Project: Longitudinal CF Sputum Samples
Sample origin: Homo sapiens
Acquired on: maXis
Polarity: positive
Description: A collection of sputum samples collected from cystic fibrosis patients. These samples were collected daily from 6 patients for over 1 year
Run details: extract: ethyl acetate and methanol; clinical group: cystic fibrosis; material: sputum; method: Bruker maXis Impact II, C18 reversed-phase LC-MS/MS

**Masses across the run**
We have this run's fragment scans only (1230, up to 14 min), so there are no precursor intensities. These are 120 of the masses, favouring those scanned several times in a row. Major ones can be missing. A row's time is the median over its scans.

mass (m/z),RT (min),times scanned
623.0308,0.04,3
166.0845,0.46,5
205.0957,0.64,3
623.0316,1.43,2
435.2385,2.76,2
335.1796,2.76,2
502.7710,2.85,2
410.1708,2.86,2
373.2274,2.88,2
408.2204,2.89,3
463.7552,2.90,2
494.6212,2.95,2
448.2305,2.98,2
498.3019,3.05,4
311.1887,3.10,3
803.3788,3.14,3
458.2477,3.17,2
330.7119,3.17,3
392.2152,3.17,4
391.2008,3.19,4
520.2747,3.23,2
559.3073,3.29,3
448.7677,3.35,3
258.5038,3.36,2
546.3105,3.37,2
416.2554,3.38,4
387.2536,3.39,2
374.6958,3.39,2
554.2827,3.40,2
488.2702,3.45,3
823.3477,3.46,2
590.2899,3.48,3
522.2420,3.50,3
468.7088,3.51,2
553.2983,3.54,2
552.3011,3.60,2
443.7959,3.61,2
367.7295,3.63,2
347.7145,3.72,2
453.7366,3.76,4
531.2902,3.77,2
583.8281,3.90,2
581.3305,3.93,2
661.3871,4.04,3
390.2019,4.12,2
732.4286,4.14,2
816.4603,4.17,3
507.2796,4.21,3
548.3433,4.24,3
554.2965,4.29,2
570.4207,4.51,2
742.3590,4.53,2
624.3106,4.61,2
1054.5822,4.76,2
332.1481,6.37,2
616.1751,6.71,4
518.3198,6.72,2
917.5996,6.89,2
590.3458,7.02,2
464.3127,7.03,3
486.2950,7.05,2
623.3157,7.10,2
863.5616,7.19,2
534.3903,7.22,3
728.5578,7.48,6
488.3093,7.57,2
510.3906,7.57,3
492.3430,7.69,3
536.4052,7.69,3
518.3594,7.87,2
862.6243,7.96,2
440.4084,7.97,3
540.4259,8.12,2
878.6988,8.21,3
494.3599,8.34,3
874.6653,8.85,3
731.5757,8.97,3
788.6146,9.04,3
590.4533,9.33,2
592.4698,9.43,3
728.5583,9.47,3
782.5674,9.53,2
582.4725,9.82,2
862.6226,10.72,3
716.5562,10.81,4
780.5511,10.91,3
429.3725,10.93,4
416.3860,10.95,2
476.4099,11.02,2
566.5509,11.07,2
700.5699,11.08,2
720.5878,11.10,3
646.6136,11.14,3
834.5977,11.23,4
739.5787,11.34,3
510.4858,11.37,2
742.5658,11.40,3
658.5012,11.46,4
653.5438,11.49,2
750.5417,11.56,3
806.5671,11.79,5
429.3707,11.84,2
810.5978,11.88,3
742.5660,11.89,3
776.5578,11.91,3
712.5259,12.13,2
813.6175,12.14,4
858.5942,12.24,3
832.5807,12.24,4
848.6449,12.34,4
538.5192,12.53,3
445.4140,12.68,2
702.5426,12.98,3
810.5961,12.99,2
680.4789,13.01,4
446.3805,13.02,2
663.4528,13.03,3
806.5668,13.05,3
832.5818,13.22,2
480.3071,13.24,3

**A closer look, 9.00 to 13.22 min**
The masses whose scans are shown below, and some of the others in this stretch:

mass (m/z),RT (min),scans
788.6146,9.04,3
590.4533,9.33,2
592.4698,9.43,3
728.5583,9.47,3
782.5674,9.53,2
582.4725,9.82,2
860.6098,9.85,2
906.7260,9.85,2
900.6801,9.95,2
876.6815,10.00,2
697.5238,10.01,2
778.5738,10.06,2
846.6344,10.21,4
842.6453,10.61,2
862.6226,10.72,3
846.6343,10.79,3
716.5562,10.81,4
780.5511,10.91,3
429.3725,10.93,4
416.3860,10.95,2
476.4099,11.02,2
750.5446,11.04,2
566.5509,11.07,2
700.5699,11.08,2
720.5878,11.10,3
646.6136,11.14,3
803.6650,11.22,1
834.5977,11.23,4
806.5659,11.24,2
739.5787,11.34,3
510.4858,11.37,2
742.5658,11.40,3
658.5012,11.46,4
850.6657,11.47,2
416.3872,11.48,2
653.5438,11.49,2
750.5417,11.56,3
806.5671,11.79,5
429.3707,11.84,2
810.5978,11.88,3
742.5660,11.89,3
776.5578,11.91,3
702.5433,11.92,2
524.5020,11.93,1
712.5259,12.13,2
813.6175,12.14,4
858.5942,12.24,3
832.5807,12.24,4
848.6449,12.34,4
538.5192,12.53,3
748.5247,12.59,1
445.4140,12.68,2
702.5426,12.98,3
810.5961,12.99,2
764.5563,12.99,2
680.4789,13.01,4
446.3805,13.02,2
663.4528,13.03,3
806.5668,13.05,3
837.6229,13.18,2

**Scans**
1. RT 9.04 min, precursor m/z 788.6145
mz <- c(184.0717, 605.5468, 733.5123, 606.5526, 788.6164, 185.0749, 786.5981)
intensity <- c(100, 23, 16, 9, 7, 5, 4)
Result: Likely formula C44H86NO8P ([M+H]+, ion C44H87NO8P+). Confidence 0.96. Likely class: Glycerophospholipids.
Peaks: 605.5468: C39H73O4+; 788.6164: C44H87NO8P+ precursor

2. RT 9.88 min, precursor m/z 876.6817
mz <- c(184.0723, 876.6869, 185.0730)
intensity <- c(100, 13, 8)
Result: Likely formula C52H94NO7P ([M+H]+, ion C52H95NO7P+). Confidence 0.86.

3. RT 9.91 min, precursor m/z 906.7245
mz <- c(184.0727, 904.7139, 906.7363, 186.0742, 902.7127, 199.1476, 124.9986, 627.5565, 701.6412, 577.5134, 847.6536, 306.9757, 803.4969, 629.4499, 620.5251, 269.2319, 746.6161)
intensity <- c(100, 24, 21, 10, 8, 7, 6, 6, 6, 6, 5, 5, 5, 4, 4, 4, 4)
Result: Likely formula C54H100NO7P ([M+H]+, ion C54H101NO7P+). Confidence 0.86. Likely class: Glycerophospholipids. A better scan would help confirm this.
Peaks: 124.9986: C2H6O4P+; 199.1476: C15H19+; 577.5134: C37H69O4+; 629.4499: C35H66O7P+; 701.6412: C46H85O4+; 746.6161: C46H85NO4P+; 847.6536: C51H92O7P+

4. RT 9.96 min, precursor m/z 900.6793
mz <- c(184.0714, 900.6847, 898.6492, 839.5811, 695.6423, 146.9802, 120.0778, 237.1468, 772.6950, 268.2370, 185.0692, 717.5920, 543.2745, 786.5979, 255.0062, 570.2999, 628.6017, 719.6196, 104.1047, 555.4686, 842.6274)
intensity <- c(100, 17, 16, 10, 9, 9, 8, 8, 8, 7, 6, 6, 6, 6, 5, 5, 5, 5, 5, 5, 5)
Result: A weak lead: PC O-46:8, C54H94NO7P, [M+H]+. Confidence 0.51.
Peaks: 237.1468: C14H21O3+; 772.6950: C53H90NO2+; 900.6847: C54H95NO7P+ precursor

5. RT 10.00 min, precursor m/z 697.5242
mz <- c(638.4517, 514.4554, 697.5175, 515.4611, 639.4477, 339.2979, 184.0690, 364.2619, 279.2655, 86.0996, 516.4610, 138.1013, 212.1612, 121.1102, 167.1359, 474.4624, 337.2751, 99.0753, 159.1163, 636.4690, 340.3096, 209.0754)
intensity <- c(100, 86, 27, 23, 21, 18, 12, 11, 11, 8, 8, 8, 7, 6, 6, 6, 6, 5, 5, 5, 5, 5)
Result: Composition C37H75N2NaO6P+; not identified further.

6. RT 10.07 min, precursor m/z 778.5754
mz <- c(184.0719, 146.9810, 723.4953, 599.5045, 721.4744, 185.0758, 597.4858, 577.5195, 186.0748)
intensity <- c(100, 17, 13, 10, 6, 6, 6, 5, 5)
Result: Likely formula C45H80NO7P ([M+H]+, ion C45H81NO7P+). Confidence 0.74.

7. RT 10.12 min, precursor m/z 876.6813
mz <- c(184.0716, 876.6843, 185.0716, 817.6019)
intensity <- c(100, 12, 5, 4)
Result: Likely formula C52H94NO7P ([M+H]+, ion C52H95NO7P+). Confidence 0.87.
Peaks: 817.6019: C49H86O7P+; 876.6843: C52H95NO7P+ precursor

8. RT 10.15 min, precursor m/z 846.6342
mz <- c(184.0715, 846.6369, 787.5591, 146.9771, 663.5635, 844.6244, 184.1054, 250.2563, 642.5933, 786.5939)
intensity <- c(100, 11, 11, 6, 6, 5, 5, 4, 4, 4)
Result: Probably PC O-42:7, C50H88NO7P, as [M+H]+. A better scan would help confirm this. Confidence 0.70.
Peaks: 787.5591: C47H80O7P+; 846.6369: C50H89NO7P+ precursor

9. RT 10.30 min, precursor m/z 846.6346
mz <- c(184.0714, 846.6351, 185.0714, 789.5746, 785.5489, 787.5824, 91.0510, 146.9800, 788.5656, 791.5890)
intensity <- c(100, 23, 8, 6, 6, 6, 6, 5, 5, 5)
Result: A weak lead: PC O-42:7, C50H88NO7P, [M+H]+. A better scan would help confirm this. Confidence 0.69.
Peaks: 789.5746: C47H82O7P+; 791.5890: C47H84O7P+; 846.6351: C50H89NO7P+ precursor

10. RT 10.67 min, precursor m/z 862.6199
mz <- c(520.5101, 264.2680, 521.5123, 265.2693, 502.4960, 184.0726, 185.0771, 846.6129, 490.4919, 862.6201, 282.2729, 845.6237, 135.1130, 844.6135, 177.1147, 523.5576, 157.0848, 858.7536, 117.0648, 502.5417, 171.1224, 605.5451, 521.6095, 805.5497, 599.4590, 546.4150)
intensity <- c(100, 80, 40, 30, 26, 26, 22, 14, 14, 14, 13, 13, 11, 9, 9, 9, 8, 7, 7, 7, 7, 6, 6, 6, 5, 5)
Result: A weak lead: Hex2Cer 34:1;O2, C46H87NO13, [M+H]+.

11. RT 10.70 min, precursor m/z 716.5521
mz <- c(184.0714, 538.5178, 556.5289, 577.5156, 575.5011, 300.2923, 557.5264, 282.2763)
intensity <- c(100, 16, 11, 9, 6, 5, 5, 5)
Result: Likely formula C40H78NO7P ([M+H]+, ion C40H79NO7P+). Confidence 0.78. Likely class: Glycerophospholipids. A better scan would help confirm this.
Peaks: 282.2763: C18H36NO+; 538.5178: C34H68NO3+; 557.5264: C38H69O2+; 575.5011: C37H67O4+; 577.5156: C37H69O4+

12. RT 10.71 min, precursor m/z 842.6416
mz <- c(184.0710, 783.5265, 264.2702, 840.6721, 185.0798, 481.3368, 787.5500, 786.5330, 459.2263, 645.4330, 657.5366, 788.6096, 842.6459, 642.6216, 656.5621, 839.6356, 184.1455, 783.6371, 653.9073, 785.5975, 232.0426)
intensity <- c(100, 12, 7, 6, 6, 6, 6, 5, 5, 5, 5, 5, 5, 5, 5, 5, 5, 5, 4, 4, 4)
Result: Best ion formula, uncertain: C47H90N2O8P+.

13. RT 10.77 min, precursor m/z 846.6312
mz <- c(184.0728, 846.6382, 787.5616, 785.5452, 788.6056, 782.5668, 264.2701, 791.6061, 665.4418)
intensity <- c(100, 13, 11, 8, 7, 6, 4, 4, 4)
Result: A weak lead: PC O-42:7, C50H88NO7P, [M+H]+. A better scan would help confirm this. Confidence 0.64.
Peaks: 787.5616: C47H80O7P+; 846.6382: C50H89NO7P+ precursor

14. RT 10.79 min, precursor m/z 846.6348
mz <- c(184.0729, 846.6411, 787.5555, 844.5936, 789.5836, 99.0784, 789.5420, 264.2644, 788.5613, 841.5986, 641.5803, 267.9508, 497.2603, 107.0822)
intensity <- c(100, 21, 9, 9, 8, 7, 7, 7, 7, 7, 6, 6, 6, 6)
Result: A weak lead: PC O-42:7, C50H88NO7P, [M+H]+. A better scan would help confirm this. Confidence 0.68.
Peaks: 497.2603: C26H42O7P+; 641.5803: C43H77O3+; 787.5555: C47H80O7P+

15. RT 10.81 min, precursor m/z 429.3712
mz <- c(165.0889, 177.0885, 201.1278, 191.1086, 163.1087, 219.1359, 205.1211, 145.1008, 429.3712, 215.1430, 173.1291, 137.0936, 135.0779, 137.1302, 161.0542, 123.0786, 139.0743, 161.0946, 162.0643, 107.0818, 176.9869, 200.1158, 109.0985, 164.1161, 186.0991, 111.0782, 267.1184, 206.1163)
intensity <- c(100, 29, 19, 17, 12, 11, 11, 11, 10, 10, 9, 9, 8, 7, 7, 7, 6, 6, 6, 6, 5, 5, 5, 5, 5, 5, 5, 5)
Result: Likely formula C29H48O2 ([M+H]+, ion C29H49O2+). Confidence 0.84. Likely class: Prenol lipids.
Peaks: 123.0786: C8H11O+; 139.0743: C8H11O2+; 145.1008: C11H13+; 161.0946: C11H13O+; 165.0889: C10H13O2+; 177.0885: C11H13O2+; 205.1211: C13H17O2+; 219.1359: C14H19O2+; 429.3712: C29H49O2+ precursor

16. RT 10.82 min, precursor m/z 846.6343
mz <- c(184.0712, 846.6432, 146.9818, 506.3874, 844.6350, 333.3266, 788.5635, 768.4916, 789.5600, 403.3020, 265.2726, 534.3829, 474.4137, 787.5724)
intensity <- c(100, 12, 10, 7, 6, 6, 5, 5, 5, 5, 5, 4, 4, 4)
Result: A weak lead: PC O-42:7, C50H88NO7P, [M+H]+. A better scan would help confirm this. Confidence 0.66.

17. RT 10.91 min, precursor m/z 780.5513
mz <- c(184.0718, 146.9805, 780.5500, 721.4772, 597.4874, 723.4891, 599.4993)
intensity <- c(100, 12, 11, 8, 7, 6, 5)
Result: Best ion formula, uncertain: C42H80NNaO8P+. Confidence 0.62. Likely class: Glycerophospholipids.
Peaks: 146.9805: C2H5NaO4P+; 723.4891: C39H73NaO8P+; 780.5500: C42H80NNaO8P+ precursor

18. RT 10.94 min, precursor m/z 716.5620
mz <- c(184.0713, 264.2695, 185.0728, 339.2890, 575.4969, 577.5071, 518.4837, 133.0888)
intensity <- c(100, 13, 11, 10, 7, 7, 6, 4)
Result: Probably PC O-32:2, C40H78NO7P, as [M+H]+. Confidence 0.85.
Peaks: 575.4969: C37H67O4+

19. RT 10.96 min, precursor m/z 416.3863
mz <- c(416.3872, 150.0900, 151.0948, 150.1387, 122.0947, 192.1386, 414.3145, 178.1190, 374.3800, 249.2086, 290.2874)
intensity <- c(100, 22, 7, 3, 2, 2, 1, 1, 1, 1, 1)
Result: Best ion formula, uncertain: C28H50NO+. A better scan would help confirm this. Confidence 0.79.
Ranked candidates for C28H49NO [M+H]+: Cc1c(N)cc2c(c1C)OC(C)(CCCC(C)CCCC(C)CCCC(C)C)CC2 6%; Cc1cc2c(c(C)c1O)CCC(C)(CCCC(C)CCCC(C)CCCC(C)C)N2 5%; other 89%
Peaks: 122.0947: C8H12N+; 150.0900: C9H12NO+; 416.3872: C28H50NO+ precursor

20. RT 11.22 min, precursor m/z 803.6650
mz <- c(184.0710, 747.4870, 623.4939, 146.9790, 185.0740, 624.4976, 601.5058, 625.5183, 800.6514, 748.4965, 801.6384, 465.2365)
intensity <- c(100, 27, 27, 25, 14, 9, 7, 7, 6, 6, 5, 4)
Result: A weak lead: PC O-38:1, C46H92NO7P, [M+H]+. The selected precursor is its M+1 isotope peak. Confidence 0.56.

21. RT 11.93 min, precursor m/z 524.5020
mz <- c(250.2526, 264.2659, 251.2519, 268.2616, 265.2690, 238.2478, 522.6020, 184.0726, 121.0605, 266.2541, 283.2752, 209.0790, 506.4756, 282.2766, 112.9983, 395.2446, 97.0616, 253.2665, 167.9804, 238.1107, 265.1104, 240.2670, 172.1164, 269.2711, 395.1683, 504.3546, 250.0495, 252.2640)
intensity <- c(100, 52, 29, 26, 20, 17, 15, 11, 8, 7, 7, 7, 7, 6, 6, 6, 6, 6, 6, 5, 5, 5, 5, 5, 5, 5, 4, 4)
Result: [M+H]+ of Cer 33:1;O2, C33H65NO3 (rule-based lipid annotation).
Peaks: 240.2670: C16H34N+; 250.2526: C17H32N+; 264.2659: C18H34N+; 268.2616: C17H34NO+; 282.2766: C18H36NO+

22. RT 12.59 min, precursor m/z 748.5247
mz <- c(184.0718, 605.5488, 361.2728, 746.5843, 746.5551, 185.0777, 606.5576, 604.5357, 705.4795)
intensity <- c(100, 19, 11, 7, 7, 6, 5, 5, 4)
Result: Best ion formula, uncertain: C43H75NO7P+. Confidence 0.75. Likely class: Glycerophospholipids.
Peaks: 361.2728: C23H37O3+; 606.5576: C42H72NO+; 705.4795: C41H70O7P+

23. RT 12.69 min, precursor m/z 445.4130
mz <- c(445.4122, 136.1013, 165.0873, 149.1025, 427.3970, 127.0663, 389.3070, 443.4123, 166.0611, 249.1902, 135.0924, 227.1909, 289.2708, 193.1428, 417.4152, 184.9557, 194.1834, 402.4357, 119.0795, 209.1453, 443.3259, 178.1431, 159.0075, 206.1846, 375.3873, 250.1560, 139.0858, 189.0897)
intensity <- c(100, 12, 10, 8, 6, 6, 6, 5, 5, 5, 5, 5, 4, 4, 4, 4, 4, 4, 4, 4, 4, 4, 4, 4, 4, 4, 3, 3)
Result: Losses from the precursor: CO to 417.4152. By mass alone: 139.0858 C7H11N2O+, 119.0795 C4H11N2O2+.

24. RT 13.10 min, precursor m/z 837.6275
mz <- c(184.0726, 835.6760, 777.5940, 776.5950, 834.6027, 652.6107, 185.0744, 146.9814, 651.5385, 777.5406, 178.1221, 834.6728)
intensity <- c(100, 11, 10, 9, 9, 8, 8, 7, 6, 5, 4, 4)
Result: A weak lead: PC 36:1;O2, C44H86NO10P, [M+NH4]+. Confidence 0.54.
Peaks: 178.1221: C11H16NO+; 777.5940: C43H86O9P+

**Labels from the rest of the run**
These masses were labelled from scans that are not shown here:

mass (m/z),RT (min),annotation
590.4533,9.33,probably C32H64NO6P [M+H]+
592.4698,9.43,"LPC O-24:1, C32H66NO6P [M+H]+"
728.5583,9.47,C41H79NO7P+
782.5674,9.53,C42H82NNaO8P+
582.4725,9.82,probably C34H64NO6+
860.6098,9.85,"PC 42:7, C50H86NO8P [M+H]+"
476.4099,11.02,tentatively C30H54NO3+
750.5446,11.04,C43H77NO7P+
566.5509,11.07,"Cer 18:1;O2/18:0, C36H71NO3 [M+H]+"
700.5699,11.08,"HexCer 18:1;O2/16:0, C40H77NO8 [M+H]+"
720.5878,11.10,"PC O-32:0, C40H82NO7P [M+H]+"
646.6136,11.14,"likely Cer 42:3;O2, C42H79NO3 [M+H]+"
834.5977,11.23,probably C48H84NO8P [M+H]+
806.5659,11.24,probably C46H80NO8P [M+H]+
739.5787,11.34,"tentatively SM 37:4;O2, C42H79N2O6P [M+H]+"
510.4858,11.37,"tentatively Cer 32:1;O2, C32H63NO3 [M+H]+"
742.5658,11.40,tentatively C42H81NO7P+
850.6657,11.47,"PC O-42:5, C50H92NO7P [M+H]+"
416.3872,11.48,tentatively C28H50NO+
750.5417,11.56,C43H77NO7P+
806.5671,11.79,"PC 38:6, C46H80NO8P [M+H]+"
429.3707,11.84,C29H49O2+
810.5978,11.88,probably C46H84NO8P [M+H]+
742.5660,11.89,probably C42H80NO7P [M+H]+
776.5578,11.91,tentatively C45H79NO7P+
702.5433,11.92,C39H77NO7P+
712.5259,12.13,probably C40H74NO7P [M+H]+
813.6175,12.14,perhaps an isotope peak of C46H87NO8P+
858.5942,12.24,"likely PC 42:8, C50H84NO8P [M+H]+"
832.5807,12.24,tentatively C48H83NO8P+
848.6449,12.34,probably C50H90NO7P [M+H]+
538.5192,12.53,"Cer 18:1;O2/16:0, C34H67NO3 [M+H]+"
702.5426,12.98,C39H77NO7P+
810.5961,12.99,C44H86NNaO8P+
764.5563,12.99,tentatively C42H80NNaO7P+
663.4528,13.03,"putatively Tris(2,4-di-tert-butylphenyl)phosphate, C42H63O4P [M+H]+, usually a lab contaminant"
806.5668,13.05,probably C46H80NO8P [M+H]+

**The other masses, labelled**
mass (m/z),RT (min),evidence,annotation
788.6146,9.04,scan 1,probably C44H86NO8P [M+H]+
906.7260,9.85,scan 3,probably C54H100NO7P [M+H]+
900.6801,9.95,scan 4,"tentatively PC O-46:8, C54H94NO7P [M+H]+"
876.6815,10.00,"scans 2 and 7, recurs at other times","probably C52H94NO7P [M+H]+ (perhaps background, or a peak's tail)"
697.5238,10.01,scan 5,probably C37H75N2NaO6P+
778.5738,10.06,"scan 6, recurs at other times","probably C45H80NO7P [M+H]+ (perhaps background, or a peak's tail)"
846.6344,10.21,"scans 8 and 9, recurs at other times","likely PC O-42:7, C50H88NO7P [M+H]+ (perhaps background, or a peak's tail)"
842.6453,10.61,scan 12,perhaps an isotope peak of C47H90N2O8P+
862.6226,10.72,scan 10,"tentatively Hex2Cer 34:1;O2, C46H87NO13 [M+H]+"
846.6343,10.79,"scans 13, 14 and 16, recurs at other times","tentatively PC O-42:7, C50H88NO7P [M+H]+ (perhaps background, or a peak's tail)"
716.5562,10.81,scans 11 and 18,"likely PC O-32:2, C40H78NO7P [M+H]+"
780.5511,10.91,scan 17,tentatively C42H80NNaO8P+
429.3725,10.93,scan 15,probably C29H48O2 [M+H]+
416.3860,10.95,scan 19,tentatively C28H50NO+
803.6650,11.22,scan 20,perhaps an isotope peak of C46H93NO7P+
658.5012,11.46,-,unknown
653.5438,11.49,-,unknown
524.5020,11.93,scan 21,"Cer 33:1;O2, C33H65NO3 [M+H]+"
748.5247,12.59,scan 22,tentatively C43H75NO7P+
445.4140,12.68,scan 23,unknown
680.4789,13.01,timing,"probably [M+NH4]+ of the molecule that gives 663.4528 (putatively Tris(2,4-di-tert-butylphenyl)phosphate), usually a lab contaminant"
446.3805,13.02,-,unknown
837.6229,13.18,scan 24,"tentatively PC 36:1;O2, C44H86NO10P [M+NH4]+"

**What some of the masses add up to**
- At 13.03 min, 2 masses probably come from one molecule, putatively Tris(2,4-di-tert-butylphenyl)phosphate (C42H63O4P), usually a lab contaminant: 663.4528 [M+H]+ and 680.4789 [M+NH4]+.